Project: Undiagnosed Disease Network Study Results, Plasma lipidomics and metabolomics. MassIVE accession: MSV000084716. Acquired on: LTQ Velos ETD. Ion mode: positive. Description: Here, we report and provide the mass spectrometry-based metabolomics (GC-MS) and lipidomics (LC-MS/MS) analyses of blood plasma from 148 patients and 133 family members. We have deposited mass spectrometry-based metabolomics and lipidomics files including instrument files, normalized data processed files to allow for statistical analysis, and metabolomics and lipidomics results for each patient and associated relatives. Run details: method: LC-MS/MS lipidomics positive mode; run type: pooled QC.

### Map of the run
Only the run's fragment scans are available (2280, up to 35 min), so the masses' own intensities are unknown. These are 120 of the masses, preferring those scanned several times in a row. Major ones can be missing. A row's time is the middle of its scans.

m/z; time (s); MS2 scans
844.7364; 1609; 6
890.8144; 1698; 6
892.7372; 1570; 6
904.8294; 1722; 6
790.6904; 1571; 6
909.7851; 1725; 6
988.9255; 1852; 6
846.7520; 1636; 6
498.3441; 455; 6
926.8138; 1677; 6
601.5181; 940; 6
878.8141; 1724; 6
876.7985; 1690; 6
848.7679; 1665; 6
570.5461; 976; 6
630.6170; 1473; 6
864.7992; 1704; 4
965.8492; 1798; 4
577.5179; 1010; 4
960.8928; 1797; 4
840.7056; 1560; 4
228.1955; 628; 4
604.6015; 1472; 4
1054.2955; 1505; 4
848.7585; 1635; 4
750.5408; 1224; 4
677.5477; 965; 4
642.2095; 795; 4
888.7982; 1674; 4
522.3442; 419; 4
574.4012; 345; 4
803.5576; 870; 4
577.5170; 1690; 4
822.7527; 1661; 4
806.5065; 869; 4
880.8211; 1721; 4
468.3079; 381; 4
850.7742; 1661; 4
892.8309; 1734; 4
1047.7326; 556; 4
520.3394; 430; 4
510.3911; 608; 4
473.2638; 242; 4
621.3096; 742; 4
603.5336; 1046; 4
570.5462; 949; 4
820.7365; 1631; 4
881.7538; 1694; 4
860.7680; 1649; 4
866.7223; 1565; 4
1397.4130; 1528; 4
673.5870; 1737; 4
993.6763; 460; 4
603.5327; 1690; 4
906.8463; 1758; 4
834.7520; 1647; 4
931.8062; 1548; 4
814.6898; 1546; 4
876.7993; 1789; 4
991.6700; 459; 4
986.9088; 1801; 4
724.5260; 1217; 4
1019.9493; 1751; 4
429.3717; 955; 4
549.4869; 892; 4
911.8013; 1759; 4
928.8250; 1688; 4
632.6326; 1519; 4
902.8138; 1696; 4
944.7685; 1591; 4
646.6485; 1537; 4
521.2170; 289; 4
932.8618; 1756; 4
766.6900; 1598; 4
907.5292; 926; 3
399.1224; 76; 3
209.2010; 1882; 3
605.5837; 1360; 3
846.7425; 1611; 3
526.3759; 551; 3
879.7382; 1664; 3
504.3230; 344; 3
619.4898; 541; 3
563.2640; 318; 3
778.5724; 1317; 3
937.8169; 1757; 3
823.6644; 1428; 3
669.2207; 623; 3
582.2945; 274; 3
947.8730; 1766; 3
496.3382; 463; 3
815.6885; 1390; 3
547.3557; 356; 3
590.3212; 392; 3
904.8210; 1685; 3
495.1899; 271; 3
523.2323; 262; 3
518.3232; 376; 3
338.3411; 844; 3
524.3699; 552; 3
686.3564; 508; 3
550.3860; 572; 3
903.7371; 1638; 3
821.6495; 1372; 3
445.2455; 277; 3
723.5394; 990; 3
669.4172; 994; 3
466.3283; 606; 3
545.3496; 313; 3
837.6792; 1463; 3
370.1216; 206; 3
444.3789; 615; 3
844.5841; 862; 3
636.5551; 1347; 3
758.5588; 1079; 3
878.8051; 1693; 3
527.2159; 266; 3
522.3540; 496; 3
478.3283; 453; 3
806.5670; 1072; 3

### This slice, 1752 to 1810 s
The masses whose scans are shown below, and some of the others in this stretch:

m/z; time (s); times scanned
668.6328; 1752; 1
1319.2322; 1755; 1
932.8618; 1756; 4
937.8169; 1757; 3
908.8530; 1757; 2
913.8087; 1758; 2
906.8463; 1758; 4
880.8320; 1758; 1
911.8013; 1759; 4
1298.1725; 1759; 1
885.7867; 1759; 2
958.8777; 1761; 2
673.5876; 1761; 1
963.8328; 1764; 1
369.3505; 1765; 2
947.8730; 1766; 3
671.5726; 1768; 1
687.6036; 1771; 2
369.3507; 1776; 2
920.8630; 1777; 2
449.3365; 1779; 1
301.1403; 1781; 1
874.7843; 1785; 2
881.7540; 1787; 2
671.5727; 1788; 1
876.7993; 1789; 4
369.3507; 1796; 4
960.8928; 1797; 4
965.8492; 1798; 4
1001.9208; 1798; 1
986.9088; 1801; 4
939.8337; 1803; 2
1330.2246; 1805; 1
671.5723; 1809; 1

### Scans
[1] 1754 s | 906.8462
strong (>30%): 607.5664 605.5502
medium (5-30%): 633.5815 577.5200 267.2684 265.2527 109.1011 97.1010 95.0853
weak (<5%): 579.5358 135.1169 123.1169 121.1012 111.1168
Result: triacylglycerol; TG 54:1; C57H108O6; [M+NH4]+.
Peak assignments:
  633.5815: C41H77O4+
  607.5664: C39H75O4+
  605.5502: C39H73O4+
  579.5358: C37H71O4+
  577.5200: C37H69O4+
  267.2684: C18H35O+
  265.2527: C18H33O+
  123.1169: C9H15+
  109.1011: C8H13+
  97.1010: C7H13+
  95.0853: C7H11+

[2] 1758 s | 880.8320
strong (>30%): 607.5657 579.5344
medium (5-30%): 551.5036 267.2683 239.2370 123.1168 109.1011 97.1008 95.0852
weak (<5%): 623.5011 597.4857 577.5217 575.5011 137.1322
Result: Level 3: TG 52:0 | C55H106O6 | [M+NH4]+.
Peak assignments:
  607.5657: C39H75O4+
  579.5344: C37H71O4+
  551.5036: C35H67O4+
  267.2683: C18H35O+
  239.2370: C16H31O+
  123.1168: C9H15+
  109.1011: C8H13+
  97.1008: C7H13+
  95.0852: C7H11+

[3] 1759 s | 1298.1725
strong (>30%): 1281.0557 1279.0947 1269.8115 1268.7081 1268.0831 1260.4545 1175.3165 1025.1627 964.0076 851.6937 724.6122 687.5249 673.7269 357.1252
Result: Ion formula probably C90H153O4+. This ion alone may not settle the call.

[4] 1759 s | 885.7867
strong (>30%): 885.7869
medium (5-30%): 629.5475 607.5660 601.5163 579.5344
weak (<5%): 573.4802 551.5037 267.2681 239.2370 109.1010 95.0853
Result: Elutes with scan 2, and the two masses fit one molecule, C55H106O6, as [M+NH4]+ there and [M+Na]+ here. So this ion is probably C55H106NaO6+.
Peak assignments:
  885.7869: C55H106NaO6+ (precursor)
  629.5475: C39H74NaO4+
  607.5660: C39H75O4+
  601.5163: C37H70NaO4+
  579.5344: C37H71O4+
  551.5037: C35H67O4+
  267.2681: C18H35O+
  239.2370: C16H31O+
  109.1010: C8H13+
  95.0853: C7H11+

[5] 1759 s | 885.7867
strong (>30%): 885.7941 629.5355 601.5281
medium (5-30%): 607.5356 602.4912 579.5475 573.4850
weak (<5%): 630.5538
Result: Elutes with scan 2, and the two masses fit one molecule, C55H106O6, as [M+NH4]+ there and [M+Na]+ here. Going by this scan only: Ion formula probably C57H105O6+. A better scan would help confirm this. Some main peaks are unassigned, so the spectrum may be mixed.

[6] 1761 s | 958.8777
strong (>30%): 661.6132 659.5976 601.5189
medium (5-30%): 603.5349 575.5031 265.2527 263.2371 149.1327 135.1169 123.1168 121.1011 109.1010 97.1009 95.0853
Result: Lipid: TG 58:3 (C61H112O6, [M+NH4]+).
Peak assignments:
  661.6132: C43H81O4+
  659.5976: C43H79O4+
  603.5349: C39H71O4+
  601.5189: C39H69O4+
  575.5031: C37H67O4+
  265.2527: C18H33O+
  263.2371: C18H31O+
  149.1327: C11H17+
  135.1169: C10H15+
  123.1168: C9H15+
  121.1011: C9H13+
  109.1010: C8H13+
  97.1009: C7H13+
  95.0853: C7H11+

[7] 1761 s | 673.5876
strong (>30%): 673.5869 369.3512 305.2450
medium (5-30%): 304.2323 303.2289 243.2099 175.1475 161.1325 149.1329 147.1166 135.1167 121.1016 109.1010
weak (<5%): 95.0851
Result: Likely formula C45H78O2 ([M+Na]+, ion C45H78NaO2+). Estimated probability 0.93. Likely class: Steroids and steroid derivatives.
Peak assignments:
  673.5869: C45H78NaO2+ (precursor)
  369.3512: C27H45+
  305.2450: C18H34NaO2+
  303.2289: C18H32NaO2+
  243.2099: C18H27+
  175.1475: C13H19+
  161.1325: C12H17+
  149.1329: C11H17+
  147.1166: C11H15+
  135.1167: C10H15+
  121.1016: C9H13+
  109.1010: C8H13+
  95.0851: C7H11+

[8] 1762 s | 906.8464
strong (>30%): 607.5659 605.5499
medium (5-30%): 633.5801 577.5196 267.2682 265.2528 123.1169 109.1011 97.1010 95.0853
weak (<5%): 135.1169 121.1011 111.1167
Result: [M+NH4]+ of TG 54:1, C57H108O6 (rule-based lipid annotation). Sum composition; the individual chains are not resolved.
Peak assignments:
  633.5801: C41H77O4+
  607.5659: C39H75O4+
  605.5499: C39H73O4+
  577.5196: C37H69O4+
  267.2682: C18H35O+
  265.2528: C18H33O+
  123.1169: C9H15+
  109.1011: C8H13+
  97.1010: C7H13+
  95.0853: C7H11+

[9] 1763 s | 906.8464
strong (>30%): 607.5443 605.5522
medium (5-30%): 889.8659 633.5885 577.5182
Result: Ion formula probably C57H112NO6+.
Peak assignments:
  605.5522: C39H73O4+
  577.5182: C37H69O4+

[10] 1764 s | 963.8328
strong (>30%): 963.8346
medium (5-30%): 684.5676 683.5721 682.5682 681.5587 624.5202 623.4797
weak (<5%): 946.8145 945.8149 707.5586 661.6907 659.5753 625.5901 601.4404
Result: Comes out with scan 6, and the two masses fit one molecule, C61H112O6, as [M+NH4]+ there and [M+Na]+ here. So this ion is probably C61H112NaO6+.

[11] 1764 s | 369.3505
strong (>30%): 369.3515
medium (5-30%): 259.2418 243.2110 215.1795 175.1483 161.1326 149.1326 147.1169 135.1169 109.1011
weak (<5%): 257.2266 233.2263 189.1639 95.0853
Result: The ion is C27H45+. Estimated probability 1.00. Likely class: Steroids and steroid derivatives.
Peak assignments:
  369.3515: C27H45+ (precursor)
  259.2418: C19H31+
  257.2266: C19H29+
  243.2110: C18H27+
  233.2263: C17H29+
  215.1795: C16H23+
  189.1639: C14H21+
  175.1483: C13H19+
  161.1326: C12H17+
  149.1326: C11H17+
  147.1169: C11H15+
  135.1169: C10H15+
  109.1011: C8H13+
  95.0853: C7H11+

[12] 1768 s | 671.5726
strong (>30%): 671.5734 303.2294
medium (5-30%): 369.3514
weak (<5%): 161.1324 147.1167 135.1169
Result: Tentatively the lipid CE 18:2 (C45H76O2, [M+Na]+). Estimated probability 0.58.
Peak assignments:
  671.5734: C45H76NaO2+ (precursor)
  369.3514: C27H45+
  303.2294: C18H32NaO2+
  161.1324: C12H17+
  147.1167: C11H15+

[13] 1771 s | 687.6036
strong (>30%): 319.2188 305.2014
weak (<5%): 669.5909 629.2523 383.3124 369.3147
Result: Ion formula probably C46H80NaO2+. A better scan would help confirm this. Some main peaks are unassigned, so the spectrum may be mixed.

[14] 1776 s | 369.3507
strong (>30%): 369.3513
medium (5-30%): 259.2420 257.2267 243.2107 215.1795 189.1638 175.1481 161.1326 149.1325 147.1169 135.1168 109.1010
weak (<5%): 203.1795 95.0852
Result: The ion is C27H45+. Estimated probability 1.00. Likely class: Steroids and steroid derivatives.
Peak assignments:
  369.3513: C27H45+ (precursor)
  259.2420: C19H31+
  257.2267: C19H29+
  243.2107: C18H27+
  215.1795: C16H23+
  203.1795: C15H23+
  189.1638: C14H21+
  175.1481: C13H19+
  161.1326: C12H17+
  149.1325: C11H17+
  147.1169: C11H15+
  135.1168: C10H15+
  109.1010: C8H13+
  95.0852: C7H11+

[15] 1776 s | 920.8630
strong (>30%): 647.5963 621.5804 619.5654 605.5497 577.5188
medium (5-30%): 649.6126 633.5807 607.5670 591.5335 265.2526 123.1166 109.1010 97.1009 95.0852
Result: Lipid: TG 55:1 (C58H110O6, [M+NH4]+).
Peak assignments:
  649.6126: C42H81O4+
  647.5963: C42H79O4+
  633.5807: C41H77O4+
  621.5804: C40H77O4+
  619.5654: C40H75O4+
  607.5670: C39H75O4+
  605.5497: C39H73O4+
  591.5335: C38H71O4+
  577.5188: C37H69O4+
  265.2526: C18H33O+
  123.1166: C9H15+
  109.1010: C8H13+
  97.1009: C7H13+
  95.0852: C7H11+

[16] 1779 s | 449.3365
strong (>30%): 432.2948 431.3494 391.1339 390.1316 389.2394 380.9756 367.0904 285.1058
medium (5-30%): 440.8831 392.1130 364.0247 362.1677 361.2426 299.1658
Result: Ion formula probably C26H45N2O4+. A better scan would help confirm this. Some main peaks are unassigned, so the spectrum may be mixed.

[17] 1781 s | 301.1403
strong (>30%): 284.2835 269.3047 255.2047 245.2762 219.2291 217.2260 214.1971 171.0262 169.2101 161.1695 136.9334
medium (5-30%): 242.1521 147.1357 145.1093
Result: Ion formula probably C16H22NaO4+. A better scan would help confirm this. Some main peaks are unassigned, so the spectrum may be mixed.

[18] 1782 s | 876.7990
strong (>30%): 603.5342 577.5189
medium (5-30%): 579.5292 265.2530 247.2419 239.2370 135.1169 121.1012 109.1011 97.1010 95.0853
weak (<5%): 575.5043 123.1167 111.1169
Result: [M+NH4]+ of TG 52:2, C55H102O6 (rule-based lipid annotation).
Peak assignments:
  603.5342: C39H71O4+
  577.5189: C37H69O4+
  575.5043: C37H67O4+
  265.2530: C18H33O+
  247.2419: C18H31+
  239.2370: C16H31O+
  135.1169: C10H15+
  123.1167: C9H15+
  121.1012: C9H13+
  109.1011: C8H13+
  97.1010: C7H13+
  95.0853: C7H11+

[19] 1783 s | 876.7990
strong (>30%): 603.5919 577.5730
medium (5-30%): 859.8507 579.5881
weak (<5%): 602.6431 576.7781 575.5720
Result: The ion is C55H106NO6+. A better scan would help confirm this.

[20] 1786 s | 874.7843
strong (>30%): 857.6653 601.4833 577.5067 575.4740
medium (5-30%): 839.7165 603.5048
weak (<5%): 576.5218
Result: Ion formula probably C55H104NO6+. Some main peaks are unassigned, so the spectrum may be mixed.

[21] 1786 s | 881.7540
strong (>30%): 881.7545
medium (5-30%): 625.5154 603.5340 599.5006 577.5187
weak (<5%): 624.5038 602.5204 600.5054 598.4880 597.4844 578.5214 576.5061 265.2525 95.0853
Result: Appears at about the same time as scan 18, and the two masses fit one molecule, C55H102O6, as [M+NH4]+ there and [M+Na]+ here. That would make the ion C55H102NaO6+.
Peak assignments:
  881.7545: C55H102NaO6+ (precursor)
  625.5154: C39H70NaO4+
  597.4844: C37H66NaO4+
  577.5187: C37H69O4+
  265.2525: C18H33O+
  95.0853: C7H11+

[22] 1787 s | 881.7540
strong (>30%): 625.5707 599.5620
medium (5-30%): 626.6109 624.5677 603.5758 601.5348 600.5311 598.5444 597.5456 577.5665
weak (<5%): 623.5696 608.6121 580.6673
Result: Comes out with scan 18, and together they fit one molecule, C55H102O6, as [M+NH4]+ there and [M+Na]+ here. So this ion is probably C55H102NaO6+.
Peak assignments:
  599.5620: C37H75O5+
  597.5456: C37H73O5+

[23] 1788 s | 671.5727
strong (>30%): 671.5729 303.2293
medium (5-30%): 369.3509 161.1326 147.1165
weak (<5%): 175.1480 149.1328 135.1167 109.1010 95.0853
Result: Tentatively the lipid CE 18:2 (C45H76O2, [M+Na]+). Estimated probability 0.57.
Peak assignments:
  671.5729: C45H76NaO2+ (precursor)
  369.3509: C27H45+
  303.2293: C18H32NaO2+
  161.1326: C12H17+
  147.1165: C11H15+

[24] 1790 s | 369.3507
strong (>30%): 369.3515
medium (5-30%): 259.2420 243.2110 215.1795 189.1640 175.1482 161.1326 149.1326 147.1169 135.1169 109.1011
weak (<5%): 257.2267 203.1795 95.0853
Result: The ion is C27H45+. Estimated probability 1.00. Likely class: Steroids and steroid derivatives.
Peak assignments:
  369.3515: C27H45+ (precursor)
  259.2420: C19H31+
  257.2267: C19H29+
  243.2110: C18H27+
  215.1795: C16H23+
  203.1795: C15H23+
  189.1640: C14H21+
  175.1482: C13H19+
  161.1326: C12H17+
  149.1326: C11H17+
  147.1169: C11H15+
  135.1169: C10H15+
  109.1011: C8H13+
  95.0853: C7H11+

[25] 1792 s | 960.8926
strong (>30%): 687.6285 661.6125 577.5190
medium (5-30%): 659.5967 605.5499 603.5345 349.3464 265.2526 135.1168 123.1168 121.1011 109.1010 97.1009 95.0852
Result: [M+NH4]+ of TG 58:2, C61H114O6 (rule-based lipid annotation). Only the total of carbons and double bonds is known.
Peak assignments:
  687.6285: C45H83O4+
  661.6125: C43H81O4+
  659.5967: C43H79O4+
  605.5499: C39H73O4+
  603.5345: C39H71O4+
  577.5190: C37H69O4+
  349.3464: C24H45O+
  265.2526: C18H33O+
  135.1168: C10H15+
  123.1168: C9H15+
  121.1011: C9H13+
  109.1010: C8H13+
  97.1009: C7H13+
  95.0852: C7H11+

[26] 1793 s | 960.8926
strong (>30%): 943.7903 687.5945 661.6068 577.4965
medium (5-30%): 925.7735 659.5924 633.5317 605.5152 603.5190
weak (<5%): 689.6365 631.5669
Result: The ion is C61H118NO6+. A better scan would help confirm this.

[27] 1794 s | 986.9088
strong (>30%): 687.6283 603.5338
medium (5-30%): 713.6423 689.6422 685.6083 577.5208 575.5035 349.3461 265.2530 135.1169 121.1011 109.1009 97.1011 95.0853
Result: [M+NH4]+ of TG 60:3, C63H116O6 (rule-based lipid annotation).
Peak assignments:
  713.6423: C47H85O4+
  689.6422: C45H85O4+
  687.6283: C45H83O4+
  603.5338: C39H71O4+
  577.5208: C37H69O4+
  575.5035: C37H67O4+
  349.3461: C24H45O+
  265.2530: C18H33O+
  135.1169: C10H15+
  121.1011: C9H13+
  109.1009: C8H13+
  97.1011: C7H13+
  95.0853: C7H11+

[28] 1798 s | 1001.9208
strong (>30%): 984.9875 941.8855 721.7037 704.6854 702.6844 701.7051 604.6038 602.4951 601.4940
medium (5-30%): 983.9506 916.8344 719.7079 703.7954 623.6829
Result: Ion formula probably C63H121N2O6+. This ion alone may not settle the call.

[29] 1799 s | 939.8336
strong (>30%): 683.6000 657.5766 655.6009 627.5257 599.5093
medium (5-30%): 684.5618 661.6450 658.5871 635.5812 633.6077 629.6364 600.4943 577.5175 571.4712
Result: The ion is C59H112NaO6+. A better scan would help confirm this.

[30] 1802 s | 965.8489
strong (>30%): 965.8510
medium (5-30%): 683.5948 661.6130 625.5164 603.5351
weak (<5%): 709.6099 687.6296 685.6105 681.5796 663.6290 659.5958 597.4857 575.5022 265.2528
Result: Comes out with scan 25, and together they fit one molecule, C61H114O6, as [M+NH4]+ there and [M+Na]+ here. The ion is then C61H114NaO6+.
Peak assignments:
  965.8510: C61H114NaO6+ (precursor)
  709.6099: C45H82NaO4+
  687.6296: C45H83O4+
  681.5796: C43H78NaO4+
  663.6290: C43H83O4+
  661.6130: C43H81O4+
  625.5164: C39H70NaO4+
  603.5351: C39H71O4+
  597.4857: C37H66NaO4+
  265.2528: C18H33O+

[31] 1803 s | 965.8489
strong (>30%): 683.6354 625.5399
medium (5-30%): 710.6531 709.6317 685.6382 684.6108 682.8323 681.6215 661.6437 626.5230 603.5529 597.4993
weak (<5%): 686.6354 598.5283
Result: Elutes with scan 25, and together they fit one molecule, C61H114O6, as [M+NH4]+ there and [M+Na]+ here. The ion is then C61H114NaO6+.
Peak assignments:
  683.6354: C46H83O3+
  661.6437: C42H86NaO3+
  626.5230: C39H71NaO4+•
  603.5529: C36H75O6+

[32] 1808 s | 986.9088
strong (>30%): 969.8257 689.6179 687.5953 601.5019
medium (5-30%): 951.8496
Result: The ion is C63H120NO6+.

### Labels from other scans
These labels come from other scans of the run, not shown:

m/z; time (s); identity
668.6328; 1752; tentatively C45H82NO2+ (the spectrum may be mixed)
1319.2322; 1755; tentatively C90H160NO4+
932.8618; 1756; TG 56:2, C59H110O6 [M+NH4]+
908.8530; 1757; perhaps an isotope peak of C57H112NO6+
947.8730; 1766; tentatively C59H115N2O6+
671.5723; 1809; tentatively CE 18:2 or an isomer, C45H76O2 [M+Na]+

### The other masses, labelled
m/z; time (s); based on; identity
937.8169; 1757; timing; probably [M+Na]+ of the molecule that gives 932.8618 (TG 56:2)
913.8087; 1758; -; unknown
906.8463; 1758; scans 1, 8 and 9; TG 54:1, C57H108O6 [M+NH4]+
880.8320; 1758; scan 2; TG 52:0, C55H106O6 [M+NH4]+
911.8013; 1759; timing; probably [M+Na]+ of the molecule that gives 906.8463 (TG 54:1)
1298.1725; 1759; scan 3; tentatively C90H153O4+
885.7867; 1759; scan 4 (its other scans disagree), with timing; probably [M+Na]+ of the molecule that gives 880.8320 (TG 52:0)
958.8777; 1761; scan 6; TG 58:3, C61H112O6 [M+NH4]+
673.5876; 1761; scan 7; probably C45H78O2 [M+Na]+
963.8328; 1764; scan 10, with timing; probably [M+Na]+ of the molecule that gives 958.8777 (TG 58:3)
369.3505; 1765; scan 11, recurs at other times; C27H45+ (perhaps background, or a peak's tail)
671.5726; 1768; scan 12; tentatively CE 18:2, C45H76O2 [M+Na]+
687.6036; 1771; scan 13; tentatively C46H80NaO2+ (the spectrum may be mixed)
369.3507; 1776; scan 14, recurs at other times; C27H45+ (perhaps background, or a peak's tail)
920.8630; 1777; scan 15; TG 55:1, C58H110O6 [M+NH4]+
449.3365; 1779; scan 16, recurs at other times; tentatively C26H45N2O4+ (the spectrum may be mixed) (perhaps background, or a peak's tail)
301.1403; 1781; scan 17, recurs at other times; tentatively C16H22NaO4+ (the spectrum may be mixed) (perhaps background, or a peak's tail)
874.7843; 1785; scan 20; tentatively C55H104NO6+ (the spectrum may be mixed)
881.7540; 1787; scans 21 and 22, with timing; probably [M+Na]+ of the molecule that gives 876.7993 (TG 52:2)
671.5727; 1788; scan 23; tentatively CE 18:2, C45H76O2 [M+Na]+
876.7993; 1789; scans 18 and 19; TG 52:2, C55H102O6 [M+NH4]+
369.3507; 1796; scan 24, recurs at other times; C27H45+ (perhaps background, or a peak's tail)
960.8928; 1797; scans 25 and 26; TG 58:2, C61H114O6 [M+NH4]+
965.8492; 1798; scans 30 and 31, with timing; probably [M+Na]+ of the molecule that gives 960.8928 (TG 58:2)
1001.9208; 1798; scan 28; tentatively C63H121N2O6+
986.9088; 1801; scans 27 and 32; TG 60:3, C63H116O6 [M+NH4]+
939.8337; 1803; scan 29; probably C59H112NaO6+
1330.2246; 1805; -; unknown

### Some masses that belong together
- At 1756 s, 2 masses probably come from one molecule, TG 56:2 (C59H110O6): 932.8618 [M+NH4]+ and 937.8169 [M+Na]+.
- At 1758 s, 2 masses probably come from one molecule, TG 54:1 (C57H108O6): 906.8463 [M+NH4]+ and 911.8013 [M+Na]+.
- At 1758 s, 2 masses probably come from one molecule, TG 52:0 (C55H106O6): 880.8320 [M+NH4]+ and 885.7867 [M+Na]+.
- At 1761 s, 2 masses probably come from one molecule, TG 58:3 (C61H112O6): 958.8777 [M+NH4]+ and 963.8328 [M+Na]+.
- At 1789 s, 2 masses probably come from one molecule, TG 52:2 (C55H102O6): 876.7993 [M+NH4]+ and 881.7540 [M+Na]+.
- At 1797 s, 2 masses probably come from one molecule, TG 58:2 (C61H114O6): 960.8928 [M+NH4]+ and 965.8492 [M+Na]+.